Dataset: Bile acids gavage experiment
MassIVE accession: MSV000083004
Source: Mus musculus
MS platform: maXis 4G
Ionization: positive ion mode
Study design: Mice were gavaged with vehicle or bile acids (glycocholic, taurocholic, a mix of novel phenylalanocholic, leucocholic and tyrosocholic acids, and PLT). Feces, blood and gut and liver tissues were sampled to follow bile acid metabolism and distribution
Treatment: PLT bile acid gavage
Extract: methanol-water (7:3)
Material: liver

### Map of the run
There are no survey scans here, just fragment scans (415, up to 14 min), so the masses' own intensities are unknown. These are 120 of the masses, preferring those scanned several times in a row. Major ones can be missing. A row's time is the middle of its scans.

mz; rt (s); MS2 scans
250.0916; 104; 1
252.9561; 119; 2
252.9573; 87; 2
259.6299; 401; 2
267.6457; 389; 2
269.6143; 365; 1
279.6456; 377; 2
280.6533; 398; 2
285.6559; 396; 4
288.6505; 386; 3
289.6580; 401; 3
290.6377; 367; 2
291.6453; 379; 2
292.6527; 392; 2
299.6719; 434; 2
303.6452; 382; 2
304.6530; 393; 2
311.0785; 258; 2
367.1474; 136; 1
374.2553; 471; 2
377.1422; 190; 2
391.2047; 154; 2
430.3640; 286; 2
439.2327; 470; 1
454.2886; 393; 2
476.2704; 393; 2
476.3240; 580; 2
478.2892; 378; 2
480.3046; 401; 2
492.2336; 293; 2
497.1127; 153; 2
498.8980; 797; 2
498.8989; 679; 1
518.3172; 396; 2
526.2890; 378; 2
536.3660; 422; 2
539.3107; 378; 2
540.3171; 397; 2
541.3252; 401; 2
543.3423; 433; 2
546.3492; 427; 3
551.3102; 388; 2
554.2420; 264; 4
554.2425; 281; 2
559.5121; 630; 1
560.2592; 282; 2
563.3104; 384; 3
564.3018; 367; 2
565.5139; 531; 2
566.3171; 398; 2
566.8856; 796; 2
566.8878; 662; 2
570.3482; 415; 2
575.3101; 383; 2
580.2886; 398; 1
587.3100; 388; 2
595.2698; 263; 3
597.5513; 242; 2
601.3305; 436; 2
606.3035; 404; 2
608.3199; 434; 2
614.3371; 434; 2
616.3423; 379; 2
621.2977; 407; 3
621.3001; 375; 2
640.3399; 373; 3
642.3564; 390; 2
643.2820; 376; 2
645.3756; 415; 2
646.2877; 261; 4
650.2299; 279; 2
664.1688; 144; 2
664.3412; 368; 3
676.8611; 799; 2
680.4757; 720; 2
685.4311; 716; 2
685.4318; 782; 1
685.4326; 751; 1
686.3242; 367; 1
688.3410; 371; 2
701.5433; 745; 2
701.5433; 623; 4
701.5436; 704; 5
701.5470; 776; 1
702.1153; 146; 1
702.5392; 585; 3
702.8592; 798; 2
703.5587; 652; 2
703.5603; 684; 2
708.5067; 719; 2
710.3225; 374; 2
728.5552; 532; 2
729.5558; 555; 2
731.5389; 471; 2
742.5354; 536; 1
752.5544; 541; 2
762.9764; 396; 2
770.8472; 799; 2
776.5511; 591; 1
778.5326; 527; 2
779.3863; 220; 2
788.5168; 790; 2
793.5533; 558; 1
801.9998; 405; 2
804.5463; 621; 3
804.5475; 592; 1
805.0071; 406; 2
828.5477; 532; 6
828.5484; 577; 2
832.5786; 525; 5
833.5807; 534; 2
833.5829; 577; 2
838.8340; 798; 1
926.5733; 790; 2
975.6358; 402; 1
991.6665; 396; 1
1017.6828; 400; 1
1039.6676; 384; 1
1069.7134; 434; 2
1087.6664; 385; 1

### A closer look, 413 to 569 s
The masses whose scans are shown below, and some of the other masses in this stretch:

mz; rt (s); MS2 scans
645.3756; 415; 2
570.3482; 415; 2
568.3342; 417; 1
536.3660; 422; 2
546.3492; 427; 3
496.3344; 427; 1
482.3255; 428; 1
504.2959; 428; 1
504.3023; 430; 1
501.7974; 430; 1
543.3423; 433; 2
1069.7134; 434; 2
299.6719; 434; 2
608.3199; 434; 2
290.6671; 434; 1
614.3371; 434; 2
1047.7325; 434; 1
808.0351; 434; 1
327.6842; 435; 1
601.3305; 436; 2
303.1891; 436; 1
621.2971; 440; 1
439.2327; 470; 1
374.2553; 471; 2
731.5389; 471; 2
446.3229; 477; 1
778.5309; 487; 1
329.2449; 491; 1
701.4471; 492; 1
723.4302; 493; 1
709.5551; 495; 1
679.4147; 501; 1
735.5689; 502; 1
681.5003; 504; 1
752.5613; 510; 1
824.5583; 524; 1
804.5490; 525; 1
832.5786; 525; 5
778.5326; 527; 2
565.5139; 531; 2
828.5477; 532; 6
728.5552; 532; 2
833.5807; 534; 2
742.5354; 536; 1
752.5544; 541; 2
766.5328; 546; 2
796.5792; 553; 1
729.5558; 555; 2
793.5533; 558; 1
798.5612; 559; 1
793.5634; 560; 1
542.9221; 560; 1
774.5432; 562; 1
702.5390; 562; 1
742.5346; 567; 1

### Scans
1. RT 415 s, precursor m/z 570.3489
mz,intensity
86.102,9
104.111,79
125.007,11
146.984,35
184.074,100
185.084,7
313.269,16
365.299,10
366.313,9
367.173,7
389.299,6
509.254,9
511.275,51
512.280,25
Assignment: The ion is C28H54NNaO7P+.

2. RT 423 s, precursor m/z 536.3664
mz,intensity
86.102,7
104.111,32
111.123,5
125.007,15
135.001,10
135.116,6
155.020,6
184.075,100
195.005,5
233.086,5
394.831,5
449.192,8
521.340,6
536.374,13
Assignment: Likely the lipid LPC 19:1 (C27H54NO7P, [M+H]+). (p = 0.71).
Fragment ions:
m/z 195.005 C5H8O6P+
m/z 536.374 C27H55NO7P+ precursor

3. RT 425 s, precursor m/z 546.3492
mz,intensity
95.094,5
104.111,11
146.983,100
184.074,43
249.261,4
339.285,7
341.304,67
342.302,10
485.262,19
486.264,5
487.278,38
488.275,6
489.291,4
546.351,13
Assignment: Likely the lipid LPC 18:0 (C26H54NO7P, [M+Na]+). (p = 0.75).
Fragment ions:
m/z 146.983 C4H4O4P+
m/z 341.304 C21H41O3+
m/z 342.302 C20H40NO3+
m/z 487.278 C23H45NaO7P+ (loss of C3H9N)
m/z 488.275 C22H44NNaO7P+ (loss of C4H10)
m/z 546.351 C26H54NNaO7P+ precursor

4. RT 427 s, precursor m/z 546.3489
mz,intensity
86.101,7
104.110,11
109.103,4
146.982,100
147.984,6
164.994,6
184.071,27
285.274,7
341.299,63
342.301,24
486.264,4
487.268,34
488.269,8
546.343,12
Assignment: Likely the lipid LPC 18:0 (C26H54NO7P, [M+Na]+). (p = 0.72).
Fragment ions:
m/z 146.982 C2H5NaO4P+

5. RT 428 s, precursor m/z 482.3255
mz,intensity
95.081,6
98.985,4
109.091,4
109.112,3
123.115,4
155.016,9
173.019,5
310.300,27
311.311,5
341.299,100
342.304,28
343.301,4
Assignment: Best ion formula, uncertain: C23H49NO7P+. This ion alone may not settle the call. (p = 0.58).
Fragment ions:
m/z 98.985 H4O4P+

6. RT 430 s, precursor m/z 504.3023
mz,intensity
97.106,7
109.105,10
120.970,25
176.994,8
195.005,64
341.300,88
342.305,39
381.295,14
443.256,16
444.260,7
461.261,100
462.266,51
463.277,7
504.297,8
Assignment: Tentative: LPE 18:0 (C23H48NO7P, [M+Na]+). Compound class: lysophosphatidylethanolamine.
Fragment ions:
m/z 120.970 C2H2O4P+
m/z 443.256 C21H41NaO6P+ (loss of C2H7NO)
m/z 461.261 C21H43NaO7P+ (loss of C2H5N)

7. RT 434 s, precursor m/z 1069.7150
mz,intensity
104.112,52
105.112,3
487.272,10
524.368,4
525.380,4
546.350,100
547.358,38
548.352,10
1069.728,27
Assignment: The ion is C52H108N2NaO14P2+. This ion alone may not settle the call. Much of the strong signal is not assigned to this ion.

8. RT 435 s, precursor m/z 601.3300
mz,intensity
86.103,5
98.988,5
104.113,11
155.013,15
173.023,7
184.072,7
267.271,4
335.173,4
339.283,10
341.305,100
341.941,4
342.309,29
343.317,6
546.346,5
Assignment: Tentatively the lipid LPI 18:0 (C27H53O12P, [M+H]+). This scan alone may not settle the call. (p = 0.56).
Fragment ions:
m/z 341.305 C21H41O3+

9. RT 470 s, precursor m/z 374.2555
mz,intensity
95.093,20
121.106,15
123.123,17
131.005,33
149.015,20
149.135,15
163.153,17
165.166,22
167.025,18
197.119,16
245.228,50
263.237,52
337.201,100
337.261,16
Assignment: Not annotated.

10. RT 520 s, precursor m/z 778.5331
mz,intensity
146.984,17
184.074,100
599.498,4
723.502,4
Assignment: Likely formula C44H76NO8P ([M+H]+, ion C44H77NO8P+). (p = 0.91). Class: Glycerophospholipids.
Fragment ions:
m/z 146.984 C4H4O4P+

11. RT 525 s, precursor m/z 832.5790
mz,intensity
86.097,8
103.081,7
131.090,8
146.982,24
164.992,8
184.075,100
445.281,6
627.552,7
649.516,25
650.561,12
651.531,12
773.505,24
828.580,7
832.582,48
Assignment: Likely formula C48H82NO8P ([M+H]+, ion C48H83NO8P+). (p = 0.80). Class: Glycerophospholipids.
Fragment ions:
m/z 86.097 C5H12N+
m/z 832.582 C48H83NO8P+ precursor

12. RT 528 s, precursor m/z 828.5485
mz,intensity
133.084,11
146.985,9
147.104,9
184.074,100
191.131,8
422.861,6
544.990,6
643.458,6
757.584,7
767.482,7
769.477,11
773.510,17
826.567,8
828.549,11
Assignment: Best ion formula, uncertain: C48H79NO8P+. (p = 0.76). Class: Glycerophospholipids.
Fragment ions:
m/z 146.985 C4H4O4P+
m/z 769.477 C45H70O8P+ (loss of C3H9N)
m/z 773.510 C45H74O8P+ (loss of C3H5N)
m/z 828.549 C48H79NO8P+ precursor

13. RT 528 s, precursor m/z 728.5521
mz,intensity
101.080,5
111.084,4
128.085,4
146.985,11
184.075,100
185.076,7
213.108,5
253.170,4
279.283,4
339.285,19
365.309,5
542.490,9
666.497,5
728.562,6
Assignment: Likely formula C41H78NO7P ([M+H]+, ion C41H79NO7P+). (p = 0.76).
Fragment ions:
m/z 146.985 C4H4O4P+
m/z 728.562 C41H79NO7P+ precursor

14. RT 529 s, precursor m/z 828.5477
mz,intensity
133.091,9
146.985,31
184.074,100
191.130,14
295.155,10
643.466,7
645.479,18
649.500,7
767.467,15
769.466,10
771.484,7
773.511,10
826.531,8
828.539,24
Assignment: Likely formula C48H78NO8P ([M+H]+, ion C48H79NO8P+). (p = 0.77). Class: Glycerophospholipids.
Fragment ions:
m/z 146.985 C4H4O4P+
m/z 191.130 C9H19O4+
m/z 295.155 C16H23O5+
m/z 643.466 C36H68O7P+
m/z 773.511 C45H74O8P+ (loss of C3H5N)

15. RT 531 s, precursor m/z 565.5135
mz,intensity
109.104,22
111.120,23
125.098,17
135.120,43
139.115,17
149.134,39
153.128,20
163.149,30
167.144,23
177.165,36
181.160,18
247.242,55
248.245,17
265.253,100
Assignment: The ion is C36H69O4+. (p = 1.00). Class: Fatty Acyls.
Fragment ions:
m/z 153.128 C10H17O+
m/z 163.149 C12H19+
m/z 167.144 C11H19O+
m/z 177.165 C13H21+
m/z 181.160 C12H21O+
m/z 247.242 C18H31+
m/z 265.253 C18H33O+

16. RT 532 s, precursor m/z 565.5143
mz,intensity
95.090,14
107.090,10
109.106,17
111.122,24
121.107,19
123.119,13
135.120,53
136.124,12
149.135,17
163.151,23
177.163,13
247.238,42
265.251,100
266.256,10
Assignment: Best ion formula, uncertain: C36H69O4+. This scan alone may not settle the call. Much of the strong signal is not assigned to this ion.

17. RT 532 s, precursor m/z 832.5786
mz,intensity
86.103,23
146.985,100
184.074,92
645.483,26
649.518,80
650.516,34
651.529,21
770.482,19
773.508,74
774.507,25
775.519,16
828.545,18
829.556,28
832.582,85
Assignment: Best ion formula, uncertain: C46H84NNaO8P+. (p = 0.61). Class: Glycerophospholipids.
Fragment ions:
m/z 146.985 C4H4O4P+
m/z 773.508 C43H75NaO8P+ (loss of C3H9N)
m/z 774.507 C42H74NNaO8P+ (loss of C4H10)
m/z 775.519 C42H75NNaO8P+•
m/z 832.582 C46H84NNaO8P+ precursor

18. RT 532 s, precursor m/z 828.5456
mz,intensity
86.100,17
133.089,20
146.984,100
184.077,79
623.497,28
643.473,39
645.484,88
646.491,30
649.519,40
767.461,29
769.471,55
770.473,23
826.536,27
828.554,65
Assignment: Likely the lipid PC 38:6 (C46H80NO8P, [M+Na]+). (p = 0.76).
Fragment ions:
m/z 146.984 C4H4O4P+
m/z 828.554 C46H80NNaO8P+ precursor

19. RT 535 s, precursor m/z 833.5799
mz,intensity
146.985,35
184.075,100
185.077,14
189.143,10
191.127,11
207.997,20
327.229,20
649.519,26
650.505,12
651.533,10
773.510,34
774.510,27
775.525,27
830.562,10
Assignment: Tentatively the lipid PC 40:7 (C48H82NO8P, [M+H]+). What was isolated is the M+1 isotope of that ion. (p = 0.61)

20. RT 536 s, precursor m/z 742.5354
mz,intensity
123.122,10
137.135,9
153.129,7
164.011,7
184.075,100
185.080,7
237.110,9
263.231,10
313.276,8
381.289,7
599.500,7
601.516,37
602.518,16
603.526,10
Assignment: The ion is C41H77NO8P+. (p = 0.97). Class: Glycerophospholipids.
Fragment ions:
m/z 153.129 C10H17O+
m/z 164.011 C4H7NO4P+
m/z 313.276 C19H37O3+
m/z 601.516 C39H69O4+

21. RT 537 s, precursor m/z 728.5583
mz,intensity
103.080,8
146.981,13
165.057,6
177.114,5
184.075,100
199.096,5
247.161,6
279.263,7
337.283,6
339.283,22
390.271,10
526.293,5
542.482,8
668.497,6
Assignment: Best ion formula, uncertain: C41H79NO7P+. This scan alone may not settle the call. (p = 0.71).
Fragment ions:
m/z 199.096 C10H15O4+

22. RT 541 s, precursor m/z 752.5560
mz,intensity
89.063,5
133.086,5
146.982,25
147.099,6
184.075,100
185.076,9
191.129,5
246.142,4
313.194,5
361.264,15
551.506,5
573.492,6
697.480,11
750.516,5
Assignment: Best ion formula, uncertain: C43H79NO7P+.
Fragment ions:
m/z 191.129 C9H19O4+
m/z 551.506 C35H67O4+

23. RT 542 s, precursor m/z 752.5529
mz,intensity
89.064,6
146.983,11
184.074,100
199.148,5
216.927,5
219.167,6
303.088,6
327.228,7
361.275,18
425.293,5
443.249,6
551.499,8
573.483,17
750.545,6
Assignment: Best ion formula, uncertain: C43H79NO7P+.
Fragment ions:
m/z 199.148 C15H19+
m/z 327.228 C15H36O5P+
m/z 361.275 C23H37O3+

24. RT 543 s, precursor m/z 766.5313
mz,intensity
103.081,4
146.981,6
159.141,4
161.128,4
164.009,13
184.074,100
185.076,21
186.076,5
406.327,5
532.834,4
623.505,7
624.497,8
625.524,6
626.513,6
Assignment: Tentatively the lipid PE 38:5 (C43H76NO8P, [M+H]+). This scan alone may not settle the call. (p = 0.66).
Fragment ions:
m/z 186.076 C8H12NO4+
m/z 625.524 C41H69O4+

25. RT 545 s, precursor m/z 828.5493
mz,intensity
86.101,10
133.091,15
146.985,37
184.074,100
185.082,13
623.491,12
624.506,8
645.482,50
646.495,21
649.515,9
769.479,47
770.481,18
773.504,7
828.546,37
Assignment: Best ion formula, uncertain: C46H80NNaO8P+. (p = 0.89). Class: Glycerophospholipids.
Fragment ions:
m/z 146.985 C4H4O4P+
m/z 185.082 C9H13O4+
m/z 624.506 C35H72NNaO4P+
m/z 769.479 C43H71NaO8P+ (loss of C3H9N)
m/z 828.546 C46H80NNaO8P+ precursor

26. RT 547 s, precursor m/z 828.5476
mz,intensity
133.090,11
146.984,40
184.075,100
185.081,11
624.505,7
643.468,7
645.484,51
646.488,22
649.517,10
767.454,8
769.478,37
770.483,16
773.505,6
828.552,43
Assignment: Likely formula C48H78NO8P ([M+H]+, ion C48H79NO8P+). (p = 0.76). Class: Glycerophospholipids.
Fragment ions:
m/z 133.090 C9H11N+•
m/z 146.984 C4H4O4P+
m/z 185.081 C9H13O4+
m/z 769.478 C45H70O8P+ (loss of C3H9N)
m/z 828.552 C48H79NO8P+ precursor

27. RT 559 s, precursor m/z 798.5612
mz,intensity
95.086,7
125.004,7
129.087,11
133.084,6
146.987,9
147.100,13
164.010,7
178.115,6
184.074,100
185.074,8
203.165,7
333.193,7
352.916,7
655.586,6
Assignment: Likely formula C44H80NO9P ([M+H]+, ion C44H81NO9P+). (p = 0.80). Class: Glycerophospholipids.
Fragment ions:
m/z 95.086 C7H11+
m/z 164.010 C4H7NO4P+
m/z 203.165 C11H23O3+
m/z 655.586 C40H79O6+

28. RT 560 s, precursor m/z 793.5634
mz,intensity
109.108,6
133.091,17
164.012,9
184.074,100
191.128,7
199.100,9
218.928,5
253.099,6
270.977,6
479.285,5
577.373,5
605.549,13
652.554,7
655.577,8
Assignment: Tentatively the lipid PS 35:1 (C41H78NO10P, [M+NH4]+). (p = 0.56).
Fragment ions:
m/z 191.128 C9H19O4+
m/z 652.554 C39H74NO6+
m/z 655.577 C40H80O4P+

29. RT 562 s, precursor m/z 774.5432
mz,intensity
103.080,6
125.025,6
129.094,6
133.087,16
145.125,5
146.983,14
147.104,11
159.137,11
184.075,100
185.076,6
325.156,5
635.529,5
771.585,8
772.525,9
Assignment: Best ion formula, uncertain: C45H77NO7P+.
Fragment ions:
m/z 147.104 C10H13N+•
m/z 159.137 C9H19O2+
m/z 325.156 C17H26O4P+

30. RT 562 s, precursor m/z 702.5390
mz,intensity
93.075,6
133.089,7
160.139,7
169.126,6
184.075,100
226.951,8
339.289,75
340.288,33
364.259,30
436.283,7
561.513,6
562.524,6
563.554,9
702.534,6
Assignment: The ion is C39H77NO7P+. (p = 1.00). Class: Glycerophospholipids.
Fragment ions:
m/z 339.289 C21H39O3+
m/z 340.288 C20H38NO3+
m/z 364.259 C18H39NO4P+
m/z 436.283 C21H43NO6P+

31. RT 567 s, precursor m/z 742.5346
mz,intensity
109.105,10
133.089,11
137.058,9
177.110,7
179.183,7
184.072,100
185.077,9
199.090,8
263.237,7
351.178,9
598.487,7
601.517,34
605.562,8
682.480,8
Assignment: The ion is C41H77NO8P+. (p = 0.96). Class: Glycerophospholipids.
Fragment ions:
m/z 263.237 C18H31O+
m/z 598.487 C38H64NO4+
m/z 601.517 C39H69O4+
m/z 682.480 C38H69NO7P+ (loss of C3H8O)

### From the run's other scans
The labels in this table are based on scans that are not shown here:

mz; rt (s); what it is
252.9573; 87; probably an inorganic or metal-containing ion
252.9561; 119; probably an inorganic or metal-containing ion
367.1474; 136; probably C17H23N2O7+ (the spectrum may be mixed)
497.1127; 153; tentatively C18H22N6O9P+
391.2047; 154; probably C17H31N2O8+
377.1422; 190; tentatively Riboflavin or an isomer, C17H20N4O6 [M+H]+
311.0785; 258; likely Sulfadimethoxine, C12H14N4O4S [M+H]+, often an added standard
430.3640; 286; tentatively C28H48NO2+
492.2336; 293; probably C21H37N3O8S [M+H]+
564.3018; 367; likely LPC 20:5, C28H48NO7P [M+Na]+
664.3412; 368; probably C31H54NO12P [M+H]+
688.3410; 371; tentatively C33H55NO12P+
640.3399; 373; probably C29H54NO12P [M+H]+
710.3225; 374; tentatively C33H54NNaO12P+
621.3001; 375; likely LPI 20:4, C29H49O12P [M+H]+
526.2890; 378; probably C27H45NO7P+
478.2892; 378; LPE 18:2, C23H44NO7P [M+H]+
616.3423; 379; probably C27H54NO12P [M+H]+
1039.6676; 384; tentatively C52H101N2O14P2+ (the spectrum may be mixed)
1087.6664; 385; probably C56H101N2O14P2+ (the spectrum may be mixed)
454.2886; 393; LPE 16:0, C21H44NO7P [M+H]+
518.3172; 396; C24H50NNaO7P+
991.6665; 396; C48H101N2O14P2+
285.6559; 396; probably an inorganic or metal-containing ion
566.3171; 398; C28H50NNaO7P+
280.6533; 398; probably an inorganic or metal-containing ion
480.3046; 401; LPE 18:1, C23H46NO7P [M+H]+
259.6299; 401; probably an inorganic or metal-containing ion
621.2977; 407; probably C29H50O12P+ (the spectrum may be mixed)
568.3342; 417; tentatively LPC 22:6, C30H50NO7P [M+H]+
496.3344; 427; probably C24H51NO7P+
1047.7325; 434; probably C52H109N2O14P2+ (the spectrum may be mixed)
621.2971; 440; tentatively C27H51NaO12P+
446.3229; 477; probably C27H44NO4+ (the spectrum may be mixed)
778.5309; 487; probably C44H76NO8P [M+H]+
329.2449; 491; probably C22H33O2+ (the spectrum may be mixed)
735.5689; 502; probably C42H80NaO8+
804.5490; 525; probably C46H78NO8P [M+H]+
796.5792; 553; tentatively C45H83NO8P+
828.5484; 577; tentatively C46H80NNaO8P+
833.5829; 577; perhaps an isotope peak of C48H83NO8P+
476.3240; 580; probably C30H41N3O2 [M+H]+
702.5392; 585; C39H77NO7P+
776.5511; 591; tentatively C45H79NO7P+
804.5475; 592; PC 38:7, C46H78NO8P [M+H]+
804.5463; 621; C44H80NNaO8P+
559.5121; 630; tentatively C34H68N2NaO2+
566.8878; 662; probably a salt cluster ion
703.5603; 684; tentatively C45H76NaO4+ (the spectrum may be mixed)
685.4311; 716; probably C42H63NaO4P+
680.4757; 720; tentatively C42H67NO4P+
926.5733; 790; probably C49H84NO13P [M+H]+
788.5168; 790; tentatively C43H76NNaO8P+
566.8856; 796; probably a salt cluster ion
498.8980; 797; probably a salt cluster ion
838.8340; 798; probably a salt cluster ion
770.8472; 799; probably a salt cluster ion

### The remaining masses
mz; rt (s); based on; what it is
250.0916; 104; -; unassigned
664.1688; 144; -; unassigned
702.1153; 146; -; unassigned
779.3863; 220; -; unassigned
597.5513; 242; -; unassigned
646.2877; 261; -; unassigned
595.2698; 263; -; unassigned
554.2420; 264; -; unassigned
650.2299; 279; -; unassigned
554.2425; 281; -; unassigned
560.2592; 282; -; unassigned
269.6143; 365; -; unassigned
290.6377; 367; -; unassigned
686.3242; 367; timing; probably [M+Na]+ of the molecule that gives 664.3412 (C31H54NO12P)
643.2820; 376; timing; probably [M+Na]+ of the molecule that gives 621.3001 (likely LPI 20:4)
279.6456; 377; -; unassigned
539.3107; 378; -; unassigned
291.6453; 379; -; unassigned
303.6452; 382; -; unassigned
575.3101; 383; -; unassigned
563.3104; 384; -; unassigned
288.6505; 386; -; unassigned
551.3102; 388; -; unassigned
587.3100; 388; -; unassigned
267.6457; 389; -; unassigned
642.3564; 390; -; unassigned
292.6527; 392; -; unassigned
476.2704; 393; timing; probably [M+Na]+ of the molecule that gives 454.2886 (LPE 16:0)
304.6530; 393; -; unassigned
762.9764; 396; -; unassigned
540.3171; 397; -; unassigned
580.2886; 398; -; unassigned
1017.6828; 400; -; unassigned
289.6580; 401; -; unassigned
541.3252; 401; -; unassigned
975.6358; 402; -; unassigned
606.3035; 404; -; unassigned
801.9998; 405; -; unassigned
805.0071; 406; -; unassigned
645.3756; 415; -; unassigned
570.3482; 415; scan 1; probably C28H54NNaO7P+
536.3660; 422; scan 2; likely LPC 19:1, C27H54NO7P [M+H]+
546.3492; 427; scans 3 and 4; likely LPC 18:0, C26H54NO7P [M+Na]+
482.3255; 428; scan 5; tentatively C23H49NO7P+
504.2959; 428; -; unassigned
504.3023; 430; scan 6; tentatively LPE 18:0 or an isomer, C23H48NO7P [M+Na]+
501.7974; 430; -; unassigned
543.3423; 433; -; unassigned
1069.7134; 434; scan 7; probably C52H108N2NaO14P2+ (the spectrum may be mixed)
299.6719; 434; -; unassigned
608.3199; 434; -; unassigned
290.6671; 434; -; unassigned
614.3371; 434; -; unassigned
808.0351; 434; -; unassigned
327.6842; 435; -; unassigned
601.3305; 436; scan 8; tentatively LPI 18:0, C27H53O12P [M+H]+
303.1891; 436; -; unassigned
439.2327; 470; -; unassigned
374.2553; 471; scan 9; unassigned
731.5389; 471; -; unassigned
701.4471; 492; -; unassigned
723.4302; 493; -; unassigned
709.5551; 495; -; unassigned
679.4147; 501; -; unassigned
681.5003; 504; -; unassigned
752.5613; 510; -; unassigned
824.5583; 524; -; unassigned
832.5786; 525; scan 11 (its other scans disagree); probably C48H82NO8P [M+H]+
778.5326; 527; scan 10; probably C44H76NO8P [M+H]+
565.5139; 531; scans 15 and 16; C36H69O4+
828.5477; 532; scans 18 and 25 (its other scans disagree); likely PC 38:6, C46H80NO8P [M+Na]+
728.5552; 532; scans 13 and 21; probably C41H78NO7P [M+H]+
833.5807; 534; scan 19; perhaps an isotope peak of C48H83NO8P+
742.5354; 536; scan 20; C41H77NO8P+
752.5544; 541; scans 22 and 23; tentatively C43H79NO7P+
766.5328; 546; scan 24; tentatively PE 38:5, C43H76NO8P [M+H]+
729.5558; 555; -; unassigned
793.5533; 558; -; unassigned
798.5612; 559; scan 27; probably C44H80NO9P [M+H]+
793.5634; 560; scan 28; tentatively PS 35:1, C41H78NO10P [M+NH4]+
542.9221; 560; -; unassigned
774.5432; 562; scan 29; tentatively C45H77NO7P+
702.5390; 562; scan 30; C39H77NO7P+
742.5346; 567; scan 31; C41H77NO8P+
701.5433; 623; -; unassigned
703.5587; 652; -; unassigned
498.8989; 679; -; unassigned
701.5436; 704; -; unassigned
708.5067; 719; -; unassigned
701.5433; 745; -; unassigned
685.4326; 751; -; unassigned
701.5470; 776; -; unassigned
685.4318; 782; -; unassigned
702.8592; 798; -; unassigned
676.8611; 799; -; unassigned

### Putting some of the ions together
- At 368 s, 2 masses probably come from one molecule, C31H54NO12P: 664.3412 [M+H]+ and 686.3242 [M+Na]+.
- At 375 s, 2 masses probably come from one molecule, likely LPI 20:4 (C29H49O12P): 621.3001 [M+H]+ and 643.2820 [M+Na]+.
- At 393 s, 2 masses probably come from one molecule, LPE 16:0 (C21H44NO7P): 454.2886 [M+H]+ and 476.2704 [M+Na]+.